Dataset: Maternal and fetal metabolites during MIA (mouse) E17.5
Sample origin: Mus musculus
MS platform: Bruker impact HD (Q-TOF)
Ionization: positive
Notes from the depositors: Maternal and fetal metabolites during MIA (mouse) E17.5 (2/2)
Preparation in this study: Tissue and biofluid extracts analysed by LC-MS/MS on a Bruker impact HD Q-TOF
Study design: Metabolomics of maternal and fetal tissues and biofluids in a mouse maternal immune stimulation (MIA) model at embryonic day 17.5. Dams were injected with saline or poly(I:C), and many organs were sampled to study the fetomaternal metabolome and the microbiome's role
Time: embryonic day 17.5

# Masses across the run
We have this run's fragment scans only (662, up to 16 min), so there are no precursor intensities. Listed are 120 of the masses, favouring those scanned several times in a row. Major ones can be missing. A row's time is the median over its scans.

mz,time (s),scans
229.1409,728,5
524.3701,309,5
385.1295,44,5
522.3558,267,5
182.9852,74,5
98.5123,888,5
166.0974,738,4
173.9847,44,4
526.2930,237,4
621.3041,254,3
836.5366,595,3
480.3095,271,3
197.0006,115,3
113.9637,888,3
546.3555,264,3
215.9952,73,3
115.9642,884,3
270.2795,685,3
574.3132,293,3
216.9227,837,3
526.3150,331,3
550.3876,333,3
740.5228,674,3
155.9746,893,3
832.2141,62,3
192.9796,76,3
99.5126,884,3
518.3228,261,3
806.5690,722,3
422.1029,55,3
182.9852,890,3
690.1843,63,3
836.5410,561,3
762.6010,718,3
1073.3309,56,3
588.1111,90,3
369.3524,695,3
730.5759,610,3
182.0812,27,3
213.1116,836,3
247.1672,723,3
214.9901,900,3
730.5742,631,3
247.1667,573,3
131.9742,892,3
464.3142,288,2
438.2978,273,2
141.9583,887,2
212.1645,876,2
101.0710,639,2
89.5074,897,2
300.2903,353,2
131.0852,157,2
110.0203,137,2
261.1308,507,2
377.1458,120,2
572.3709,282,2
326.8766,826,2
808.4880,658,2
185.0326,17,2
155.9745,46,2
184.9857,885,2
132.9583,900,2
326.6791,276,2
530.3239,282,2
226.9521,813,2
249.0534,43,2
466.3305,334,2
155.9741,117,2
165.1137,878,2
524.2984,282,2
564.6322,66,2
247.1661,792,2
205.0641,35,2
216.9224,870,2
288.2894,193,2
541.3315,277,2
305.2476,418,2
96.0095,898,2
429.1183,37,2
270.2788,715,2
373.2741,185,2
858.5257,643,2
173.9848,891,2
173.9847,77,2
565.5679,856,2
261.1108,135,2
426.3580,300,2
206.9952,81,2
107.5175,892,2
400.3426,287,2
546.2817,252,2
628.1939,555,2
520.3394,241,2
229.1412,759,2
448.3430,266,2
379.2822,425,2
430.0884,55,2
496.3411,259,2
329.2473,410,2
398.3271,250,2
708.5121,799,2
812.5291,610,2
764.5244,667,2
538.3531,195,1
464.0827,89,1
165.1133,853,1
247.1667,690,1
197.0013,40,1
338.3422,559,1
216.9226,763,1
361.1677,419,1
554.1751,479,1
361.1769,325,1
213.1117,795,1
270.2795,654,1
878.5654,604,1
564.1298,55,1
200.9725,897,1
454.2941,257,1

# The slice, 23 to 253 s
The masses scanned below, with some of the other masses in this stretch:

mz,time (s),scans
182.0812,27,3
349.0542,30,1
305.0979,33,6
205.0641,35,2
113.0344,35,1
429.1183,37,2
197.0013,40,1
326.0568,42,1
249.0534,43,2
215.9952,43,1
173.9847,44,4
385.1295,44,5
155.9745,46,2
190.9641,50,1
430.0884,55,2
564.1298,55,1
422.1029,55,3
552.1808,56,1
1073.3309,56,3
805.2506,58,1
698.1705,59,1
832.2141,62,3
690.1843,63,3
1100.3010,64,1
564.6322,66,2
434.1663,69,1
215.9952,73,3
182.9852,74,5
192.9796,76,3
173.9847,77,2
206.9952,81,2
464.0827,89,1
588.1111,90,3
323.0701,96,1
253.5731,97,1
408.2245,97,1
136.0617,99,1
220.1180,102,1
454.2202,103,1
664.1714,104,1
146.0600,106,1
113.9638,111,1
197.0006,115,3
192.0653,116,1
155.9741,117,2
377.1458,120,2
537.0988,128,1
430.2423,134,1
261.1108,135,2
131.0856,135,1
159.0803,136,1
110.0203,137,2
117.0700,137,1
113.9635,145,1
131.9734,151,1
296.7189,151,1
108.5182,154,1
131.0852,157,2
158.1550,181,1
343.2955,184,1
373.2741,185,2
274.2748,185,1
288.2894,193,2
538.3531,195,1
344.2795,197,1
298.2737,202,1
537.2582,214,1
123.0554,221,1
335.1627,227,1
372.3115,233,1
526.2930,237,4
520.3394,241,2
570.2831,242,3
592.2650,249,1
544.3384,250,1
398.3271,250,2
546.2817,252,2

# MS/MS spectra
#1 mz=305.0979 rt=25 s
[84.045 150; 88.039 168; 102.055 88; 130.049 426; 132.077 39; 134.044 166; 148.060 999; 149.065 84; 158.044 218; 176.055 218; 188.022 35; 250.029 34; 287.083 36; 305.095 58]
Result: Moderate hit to spaglumic acid, CC(O)=NC(CC(=O)O)C(O)=NC(CCC(=O)O)C(=O)O; C11H16N2O8 as [M+H]+. The formula is firmer than the structure. Class: Organic acids and derivatives / Carboxylic acids and derivatives.
Peak assignments: 305.095 = C11H17N2O8+ (precursor); 158.044 = C6H8NO4+; 148.060 = C5H10NO4+; 130.049 = C5H8NO3+; 102.055 = C4H8NO2+; 88.039 = C3H6NO2+; 84.045 = C4H6NO+

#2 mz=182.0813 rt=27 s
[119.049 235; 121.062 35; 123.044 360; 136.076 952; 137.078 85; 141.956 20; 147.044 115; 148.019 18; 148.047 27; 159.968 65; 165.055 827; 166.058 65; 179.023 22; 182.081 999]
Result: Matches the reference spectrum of Tyrosine. Formula C9H11NO3, ion [M+H]+, structure NC(Cc1ccc(O)cc1)C(=O)O. Compound class: Organic acids and derivatives / Carboxylic acids and derivatives.
Peak assignments: 182.081 = C9H12NO3+ (precursor); 165.055 = C9H9O3+; 147.044 = C9H7O2+; 136.076 = C8H10NO+; 123.044 = C7H7O2+; 119.049 = C8H7O+

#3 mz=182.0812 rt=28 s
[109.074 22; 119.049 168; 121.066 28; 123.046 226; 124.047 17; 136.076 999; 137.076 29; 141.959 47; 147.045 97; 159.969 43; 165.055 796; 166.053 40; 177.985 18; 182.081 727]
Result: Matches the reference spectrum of Tyrosine. Formula C9H11NO3, ion [M+H]+, structure NC(Cc1ccc(O)cc1)C(=O)O. (Organic acids and derivatives > Carboxylic acids and derivatives).
Peak assignments: 182.081 = C9H12NO3+ (precursor); 165.055 = C9H9O3+; 147.045 = C9H7O2+; 136.076 = C8H10NO+; 119.049 = C8H7O+

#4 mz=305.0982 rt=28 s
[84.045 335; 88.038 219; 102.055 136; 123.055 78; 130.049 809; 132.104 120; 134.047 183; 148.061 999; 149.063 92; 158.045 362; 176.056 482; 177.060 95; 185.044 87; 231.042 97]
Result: Tentative: spaglumic acid (C11H16N2O8, [M+H]+), CC(O)=NC(CC(=O)O)C(O)=NC(CCC(=O)O)C(=O)O, or a close isomer. (Organic acids and derivatives > Carboxylic acids and derivatives).
Peak assignments: 158.045 = C6H8NO4+; 148.061 = C5H10NO4+; 130.049 = C5H8NO3+; 102.055 = C4H8NO2+; 88.038 = C3H6NO2+; 84.045 = C4H6NO+

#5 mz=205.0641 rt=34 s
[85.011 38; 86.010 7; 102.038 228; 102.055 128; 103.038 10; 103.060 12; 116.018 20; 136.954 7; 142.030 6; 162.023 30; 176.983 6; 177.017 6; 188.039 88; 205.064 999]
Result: Likely formula C7H12N2O3S ([M+H]+, ion C7H13N2O3S+). Likely class: Carboxylic acids and derivatives.
Peak assignments: 205.064 = C7H13N2O3S+ (precursor); 188.039 = C7H10NO3S+; 162.023 = C5H8NO3S+; 116.018 = C4H6NOS+; 102.055 = C4H8NO2+; 102.038 = C4H8NS+; 85.011 = C4H5S+
Structure candidates for C7H12N2O3S [M+H]+, most likely first: 24% 2-[(2-methyl-1,3-thiazolidine-4-carbonyl)amino]acetic acid, CC1NC(C(=O)NCC(=O)O)CS1; 4% C=CSCC(N)C(=O)NCC(=O)O (in silico); 72% something else

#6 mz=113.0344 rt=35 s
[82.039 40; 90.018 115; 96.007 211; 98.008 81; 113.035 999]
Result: Likely formula C4H4N2O2 ([M+H]+, ion C4H5N2O2+).

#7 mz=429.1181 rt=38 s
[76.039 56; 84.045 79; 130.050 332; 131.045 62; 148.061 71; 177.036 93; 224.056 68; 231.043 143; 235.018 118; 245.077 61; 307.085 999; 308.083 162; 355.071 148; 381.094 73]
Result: Small ions: 130.050 C5H8NO3+, 84.045 C4H6NO+, 76.039 C2H6NO2+. No formula scored well. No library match.

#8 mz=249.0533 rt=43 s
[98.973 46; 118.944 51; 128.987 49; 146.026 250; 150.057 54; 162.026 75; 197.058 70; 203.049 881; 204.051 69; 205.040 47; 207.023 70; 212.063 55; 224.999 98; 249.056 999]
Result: Likely formula C8H12N2O5S ([M+H]+, ion C8H13N2O5S+). A better scan would help confirm this.
Peak assignments: 249.056 = C8H13N2O5S+ (precursor); 203.049 = C7H11N2O3S+; 146.026 = C5H8NO2S+

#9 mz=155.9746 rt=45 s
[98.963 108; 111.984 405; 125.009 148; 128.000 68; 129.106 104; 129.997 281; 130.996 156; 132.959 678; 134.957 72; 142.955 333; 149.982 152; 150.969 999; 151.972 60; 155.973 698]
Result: Reads as inorganic or metal-containing ion.

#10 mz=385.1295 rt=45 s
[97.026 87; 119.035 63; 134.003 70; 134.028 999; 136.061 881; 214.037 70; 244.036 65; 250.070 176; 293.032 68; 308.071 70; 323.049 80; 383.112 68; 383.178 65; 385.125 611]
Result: No formula scored well. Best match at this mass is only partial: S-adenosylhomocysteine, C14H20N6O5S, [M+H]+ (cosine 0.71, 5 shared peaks).

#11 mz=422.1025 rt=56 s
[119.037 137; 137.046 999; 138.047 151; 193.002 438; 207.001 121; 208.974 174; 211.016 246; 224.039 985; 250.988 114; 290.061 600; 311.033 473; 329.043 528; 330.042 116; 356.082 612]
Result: Losses from the precursor: C5H8O4 to 290.061. Tentative formulas, best first: C18H20N3O7S+, score 0.27. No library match.

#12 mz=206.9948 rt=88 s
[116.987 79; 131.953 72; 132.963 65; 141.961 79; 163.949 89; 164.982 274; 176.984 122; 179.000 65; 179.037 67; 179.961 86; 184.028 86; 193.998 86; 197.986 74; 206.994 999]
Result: Losses from the precursor: CO to 179.000, CH2O to 176.984. No formula scored well. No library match.

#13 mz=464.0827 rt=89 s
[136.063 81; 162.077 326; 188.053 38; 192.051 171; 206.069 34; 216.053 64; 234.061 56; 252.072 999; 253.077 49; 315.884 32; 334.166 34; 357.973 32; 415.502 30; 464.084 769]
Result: C14H18N5O11P, [M+H]+: 2-[[9-[(2S,3S,4R,5R)-3,4-dihydroxy-5-(phosphonooxymethyl)oxolan-2-yl]purin-6-yl]amino]butanedioic acid or an isomer (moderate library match). O=C(O)CC(Nc1ncnc2c1ncn2C1OC(COP(=O)(O)O)C(O)C1O)C(=O)O. Class: Nucleosides, nucleotides, and analogues > Purine nucleotides.

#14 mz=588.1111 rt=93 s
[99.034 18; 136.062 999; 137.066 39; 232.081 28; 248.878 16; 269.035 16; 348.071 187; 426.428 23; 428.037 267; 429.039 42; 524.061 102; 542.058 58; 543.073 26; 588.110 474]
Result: [M+H]+ of C17H27N5O14P2; a weak lead is CCOC1OC(COP(=O)(O)OP(=O)(O)OCC2OC(n3cnc4c(N)ncnc43)C(O)C2O)C(O)C1O or something close to it. Likely class: Purine nucleotides.
Peak assignments: 588.110 = C17H28N5O14P2+ (precursor); 542.058 = C16H22N3O14P2+; 524.061 = C15H20N5O12P2+

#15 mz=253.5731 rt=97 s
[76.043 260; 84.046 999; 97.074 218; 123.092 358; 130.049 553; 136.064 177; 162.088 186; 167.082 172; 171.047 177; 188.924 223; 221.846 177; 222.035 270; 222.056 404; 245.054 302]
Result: No formula scored well. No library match.

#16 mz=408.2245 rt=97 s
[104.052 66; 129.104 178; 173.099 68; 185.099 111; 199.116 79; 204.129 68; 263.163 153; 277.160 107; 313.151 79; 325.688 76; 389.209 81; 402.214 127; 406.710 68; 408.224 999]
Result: No formula scored well. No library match.

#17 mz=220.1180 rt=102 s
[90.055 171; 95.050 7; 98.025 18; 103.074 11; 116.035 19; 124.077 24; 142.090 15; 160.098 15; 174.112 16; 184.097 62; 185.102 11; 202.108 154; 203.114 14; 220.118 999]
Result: Putatively pantothenic acid (C9H17NO5, [M+H]+): CC(C)(CO)C(O)C(=O)NCCC(=O)O. Class: Organic oxygen compounds > Organooxygen compounds.
Peak assignments: 220.118 = C9H18NO5+ (precursor); 202.108 = C9H16NO4+; 184.097 = C9H14NO3+; 174.112 = C8H16NO3+; 160.098 = C7H14NO3+; 116.035 = C4H6NO3+; 95.050 = C6H7O+; 90.055 = C3H8NO2+

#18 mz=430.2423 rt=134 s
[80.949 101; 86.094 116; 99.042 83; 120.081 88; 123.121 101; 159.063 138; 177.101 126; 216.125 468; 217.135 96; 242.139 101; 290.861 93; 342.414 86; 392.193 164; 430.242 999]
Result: Ion formula C21H36NO8+; adduct and structure open. A better scan would help confirm this.

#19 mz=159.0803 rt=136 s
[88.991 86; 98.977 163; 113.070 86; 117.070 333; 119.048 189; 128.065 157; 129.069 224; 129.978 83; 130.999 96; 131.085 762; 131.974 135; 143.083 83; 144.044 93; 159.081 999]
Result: Ion formula C11H11O+; adduct and structure open. A better scan would help confirm this.
Peak assignments: 159.081 = C11H11O+ (precursor); 131.085 = C10H11+; 129.069 = C10H9+; 119.048 = C8H7O+; 117.070 = C9H9+

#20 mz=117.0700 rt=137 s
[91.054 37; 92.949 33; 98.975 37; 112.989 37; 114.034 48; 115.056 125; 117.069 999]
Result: Ion formula C9H9+; adduct and structure open. A better scan would help confirm this.

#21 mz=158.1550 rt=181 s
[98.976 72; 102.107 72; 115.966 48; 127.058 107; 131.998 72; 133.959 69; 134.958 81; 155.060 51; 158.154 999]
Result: Tentative composition C9H20NO+. A better scan would help confirm this.

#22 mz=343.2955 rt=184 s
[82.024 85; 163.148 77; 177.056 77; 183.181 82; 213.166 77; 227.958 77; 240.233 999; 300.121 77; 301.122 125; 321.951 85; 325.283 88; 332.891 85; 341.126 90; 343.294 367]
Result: Ion formula C19H39N2O3+; adduct and structure open.
Peak assignments: 343.294 = C19H39N2O3+ (precursor); 325.283 = C19H37N2O2+; 240.233 = C15H30NO+; 163.148 = C12H19+

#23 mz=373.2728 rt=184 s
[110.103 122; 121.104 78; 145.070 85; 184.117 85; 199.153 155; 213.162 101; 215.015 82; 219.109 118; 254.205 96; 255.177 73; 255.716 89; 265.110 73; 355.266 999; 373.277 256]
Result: Tentative composition C24H37O3+. Likely class: Steroids and steroid derivatives.
Peak assignments: 373.277 = C24H37O3+ (precursor); 355.266 = C24H35O2+

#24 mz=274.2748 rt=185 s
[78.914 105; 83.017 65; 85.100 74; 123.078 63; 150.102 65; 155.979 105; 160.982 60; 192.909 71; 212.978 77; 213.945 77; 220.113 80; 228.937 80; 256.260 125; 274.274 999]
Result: Tentative composition C16H36NO2+. A better scan would help confirm this.

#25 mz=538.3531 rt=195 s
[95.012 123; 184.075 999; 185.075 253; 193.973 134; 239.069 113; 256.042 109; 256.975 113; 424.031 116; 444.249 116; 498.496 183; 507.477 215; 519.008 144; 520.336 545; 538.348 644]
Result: Tentative composition C26H53NO8P+.

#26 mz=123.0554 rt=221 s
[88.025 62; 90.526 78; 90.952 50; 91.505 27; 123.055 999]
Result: Ion formula C6H7N2O+; adduct and structure open. A better scan would help confirm this.

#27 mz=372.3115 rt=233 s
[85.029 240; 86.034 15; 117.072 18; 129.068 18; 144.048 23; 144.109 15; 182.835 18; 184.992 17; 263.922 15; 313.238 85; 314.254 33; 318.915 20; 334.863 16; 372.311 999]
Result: Ion formula C21H42NO4+; adduct and structure open. Likely class: Fatty Acyls.
Peak assignments: 372.311 = C21H42NO4+ (precursor); 313.238 = C18H33O4+; 85.029 = C4H5O2+

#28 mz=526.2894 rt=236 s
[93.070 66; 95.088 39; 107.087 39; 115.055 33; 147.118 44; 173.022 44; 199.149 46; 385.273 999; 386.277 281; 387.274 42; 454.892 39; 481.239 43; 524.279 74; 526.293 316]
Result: Ion formula C27H45NO7P+; adduct and structure open. Likely class: Glycerophospholipids.
Peak assignments: 526.293 = C27H45NO7P+ (precursor); 481.239 = C25H38O7P+; 385.273 = C25H37O3+; 199.149 = C15H19+; 147.118 = C11H15+; 93.070 = C7H9+

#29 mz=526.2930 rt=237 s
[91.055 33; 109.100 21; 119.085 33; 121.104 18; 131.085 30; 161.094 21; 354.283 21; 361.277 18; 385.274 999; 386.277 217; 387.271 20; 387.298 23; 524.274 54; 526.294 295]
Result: [M+H]+ of LPE 22:6, C27H44NO7P (rule-based lipid annotation).
Peak assignments: 526.294 = C27H45NO7P+ (precursor); 385.274 = C25H37O3+

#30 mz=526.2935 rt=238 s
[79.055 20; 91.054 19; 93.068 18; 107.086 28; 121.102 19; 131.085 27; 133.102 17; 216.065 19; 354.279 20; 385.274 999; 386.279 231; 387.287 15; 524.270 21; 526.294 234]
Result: LPE 22:6, C27H44NO7P, [M+H]+; lysophosphatidylethanolamine by its class-specific fragments.
Peak assignments: 526.294 = C27H45NO7P+ (precursor); 385.274 = C25H37O3+

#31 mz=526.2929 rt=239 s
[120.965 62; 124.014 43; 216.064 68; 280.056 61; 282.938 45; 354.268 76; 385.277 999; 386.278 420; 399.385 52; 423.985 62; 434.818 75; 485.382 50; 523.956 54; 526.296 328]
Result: [M+H]+ of LPE 22:6, C27H44NO7P (rule-based lipid annotation). Double-bond position and branching are not determined.
Peak assignments: 526.296 = C27H45NO7P+ (precursor); 385.277 = C25H37O3+; 280.056 = C9H15NO7P+

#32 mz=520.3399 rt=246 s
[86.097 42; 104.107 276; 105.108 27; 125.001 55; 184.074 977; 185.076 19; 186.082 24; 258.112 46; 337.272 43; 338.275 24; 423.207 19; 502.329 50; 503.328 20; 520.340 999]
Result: [M+H]+ of LPC 18:2, C26H50NO7P (rule-based lipid annotation).
Peak assignments: 520.340 = C26H51NO7P+ (precursor); 502.329 = C26H49NO6P+; 337.272 = C21H37O3+; 184.074 = C5H15NO4P+; 125.001 = C2H6O4P+; 104.107 = C5H14NO+; 86.097 = C5H12N+

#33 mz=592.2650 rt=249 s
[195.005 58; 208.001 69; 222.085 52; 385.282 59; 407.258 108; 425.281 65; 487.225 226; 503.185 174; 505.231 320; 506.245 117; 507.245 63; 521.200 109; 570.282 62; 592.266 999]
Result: A weak lead: LPS 22:6, C28H44NO9P, [M+Na]+. This ion alone may not settle the call.
Peak assignments: 592.266 = C28H44NNaO9P+ (precursor); 507.245 = C25H41NaO7P+; 222.085 = C6H18NNaO4P+

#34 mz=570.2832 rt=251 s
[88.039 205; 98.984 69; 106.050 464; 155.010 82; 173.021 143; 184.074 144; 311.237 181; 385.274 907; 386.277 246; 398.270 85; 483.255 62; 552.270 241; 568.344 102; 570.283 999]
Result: C28H44NO9P, [M+H]+: LPS 22:6 or an isomer (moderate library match). Belongs to lysophosphatidylserine.
Peak assignments: 570.283 = C28H45NO9P+ (precursor); 398.270 = C25H36NO3+; 173.021 = C3H10O6P+; 155.010 = C3H8O5P+; 106.050 = C3H8NO3+; 98.984 = H4O4P+

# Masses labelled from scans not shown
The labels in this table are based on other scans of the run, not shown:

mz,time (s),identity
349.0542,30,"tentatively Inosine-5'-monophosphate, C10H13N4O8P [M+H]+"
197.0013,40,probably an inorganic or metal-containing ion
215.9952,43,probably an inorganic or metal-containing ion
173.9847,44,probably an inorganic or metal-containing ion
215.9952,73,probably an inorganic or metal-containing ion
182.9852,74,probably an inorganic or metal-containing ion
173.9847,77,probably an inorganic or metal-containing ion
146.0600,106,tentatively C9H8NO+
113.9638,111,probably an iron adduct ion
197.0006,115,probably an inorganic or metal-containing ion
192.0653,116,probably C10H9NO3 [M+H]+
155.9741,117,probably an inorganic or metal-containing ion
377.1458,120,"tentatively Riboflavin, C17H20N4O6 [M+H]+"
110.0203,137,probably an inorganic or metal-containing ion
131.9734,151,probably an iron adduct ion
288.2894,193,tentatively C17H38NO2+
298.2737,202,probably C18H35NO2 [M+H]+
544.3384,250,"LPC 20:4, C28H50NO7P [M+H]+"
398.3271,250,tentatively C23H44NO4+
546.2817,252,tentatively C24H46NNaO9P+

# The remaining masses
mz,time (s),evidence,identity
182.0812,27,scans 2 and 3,"putatively Tyrosine, C9H11NO3 [M+H]+"
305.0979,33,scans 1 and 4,"tentatively spaglumic acid or an isomer, C11H16N2O8 [M+H]+"
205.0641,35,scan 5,probably C7H12N2O3S [M+H]+
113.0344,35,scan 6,probably C4H4N2O2 [M+H]+
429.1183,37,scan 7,unknown
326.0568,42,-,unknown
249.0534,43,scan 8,probably C8H12N2O5S [M+H]+
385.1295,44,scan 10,unknown
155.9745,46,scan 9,probably an inorganic or metal-containing ion
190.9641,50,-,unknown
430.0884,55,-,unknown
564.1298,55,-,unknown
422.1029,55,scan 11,unknown
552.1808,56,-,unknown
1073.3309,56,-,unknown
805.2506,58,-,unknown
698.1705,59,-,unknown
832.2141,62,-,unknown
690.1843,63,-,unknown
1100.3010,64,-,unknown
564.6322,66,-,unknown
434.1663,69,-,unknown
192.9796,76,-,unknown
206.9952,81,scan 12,unknown
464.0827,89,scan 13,"tentatively 2-[[9-[(2S,3S,4R,5R)-3,4-dihydroxy-5-(phosphonooxymethyl)oxolan-2-yl]purin-6-yl]amino]butanedioic acid or an isomer, C14H18N5O11P [M+H]+"
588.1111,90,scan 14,"tentatively CCOC1OC(COP(=O)(O)OP(=O)(O)OCC2OC(n3cnc4c(N)ncnc43)C(O)C2O)C(O)C1O or an isomer, C17H27N5O14P2 [M+H]+"
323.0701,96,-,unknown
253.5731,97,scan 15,unknown
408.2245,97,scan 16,unknown
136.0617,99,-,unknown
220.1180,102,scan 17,"putatively pantothenic acid, C9H17NO5 [M+H]+"
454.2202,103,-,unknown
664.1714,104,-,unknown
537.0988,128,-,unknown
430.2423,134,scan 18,probably C21H36NO8+
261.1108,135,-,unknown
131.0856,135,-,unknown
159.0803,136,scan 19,probably C11H11O+
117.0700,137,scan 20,probably C9H9+
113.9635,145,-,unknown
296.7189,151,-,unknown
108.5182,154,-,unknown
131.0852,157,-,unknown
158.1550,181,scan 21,tentatively C9H20NO+
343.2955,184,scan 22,C19H39N2O3+
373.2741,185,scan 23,tentatively C24H37O3+
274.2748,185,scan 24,tentatively C16H36NO2+
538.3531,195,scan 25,tentatively C26H53NO8P+
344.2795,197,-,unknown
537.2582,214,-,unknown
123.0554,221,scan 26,probably C6H7N2O+
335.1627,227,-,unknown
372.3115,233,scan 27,C21H42NO4+
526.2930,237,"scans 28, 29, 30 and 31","LPE 22:6, C27H44NO7P [M+H]+"
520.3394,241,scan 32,"LPC 18:2, C26H50NO7P [M+H]+"
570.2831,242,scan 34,"tentatively LPS 22:6 or an isomer, C28H44NO9P [M+H]+"
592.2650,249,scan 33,"tentatively LPS 22:6, C28H44NO9P [M+Na]+"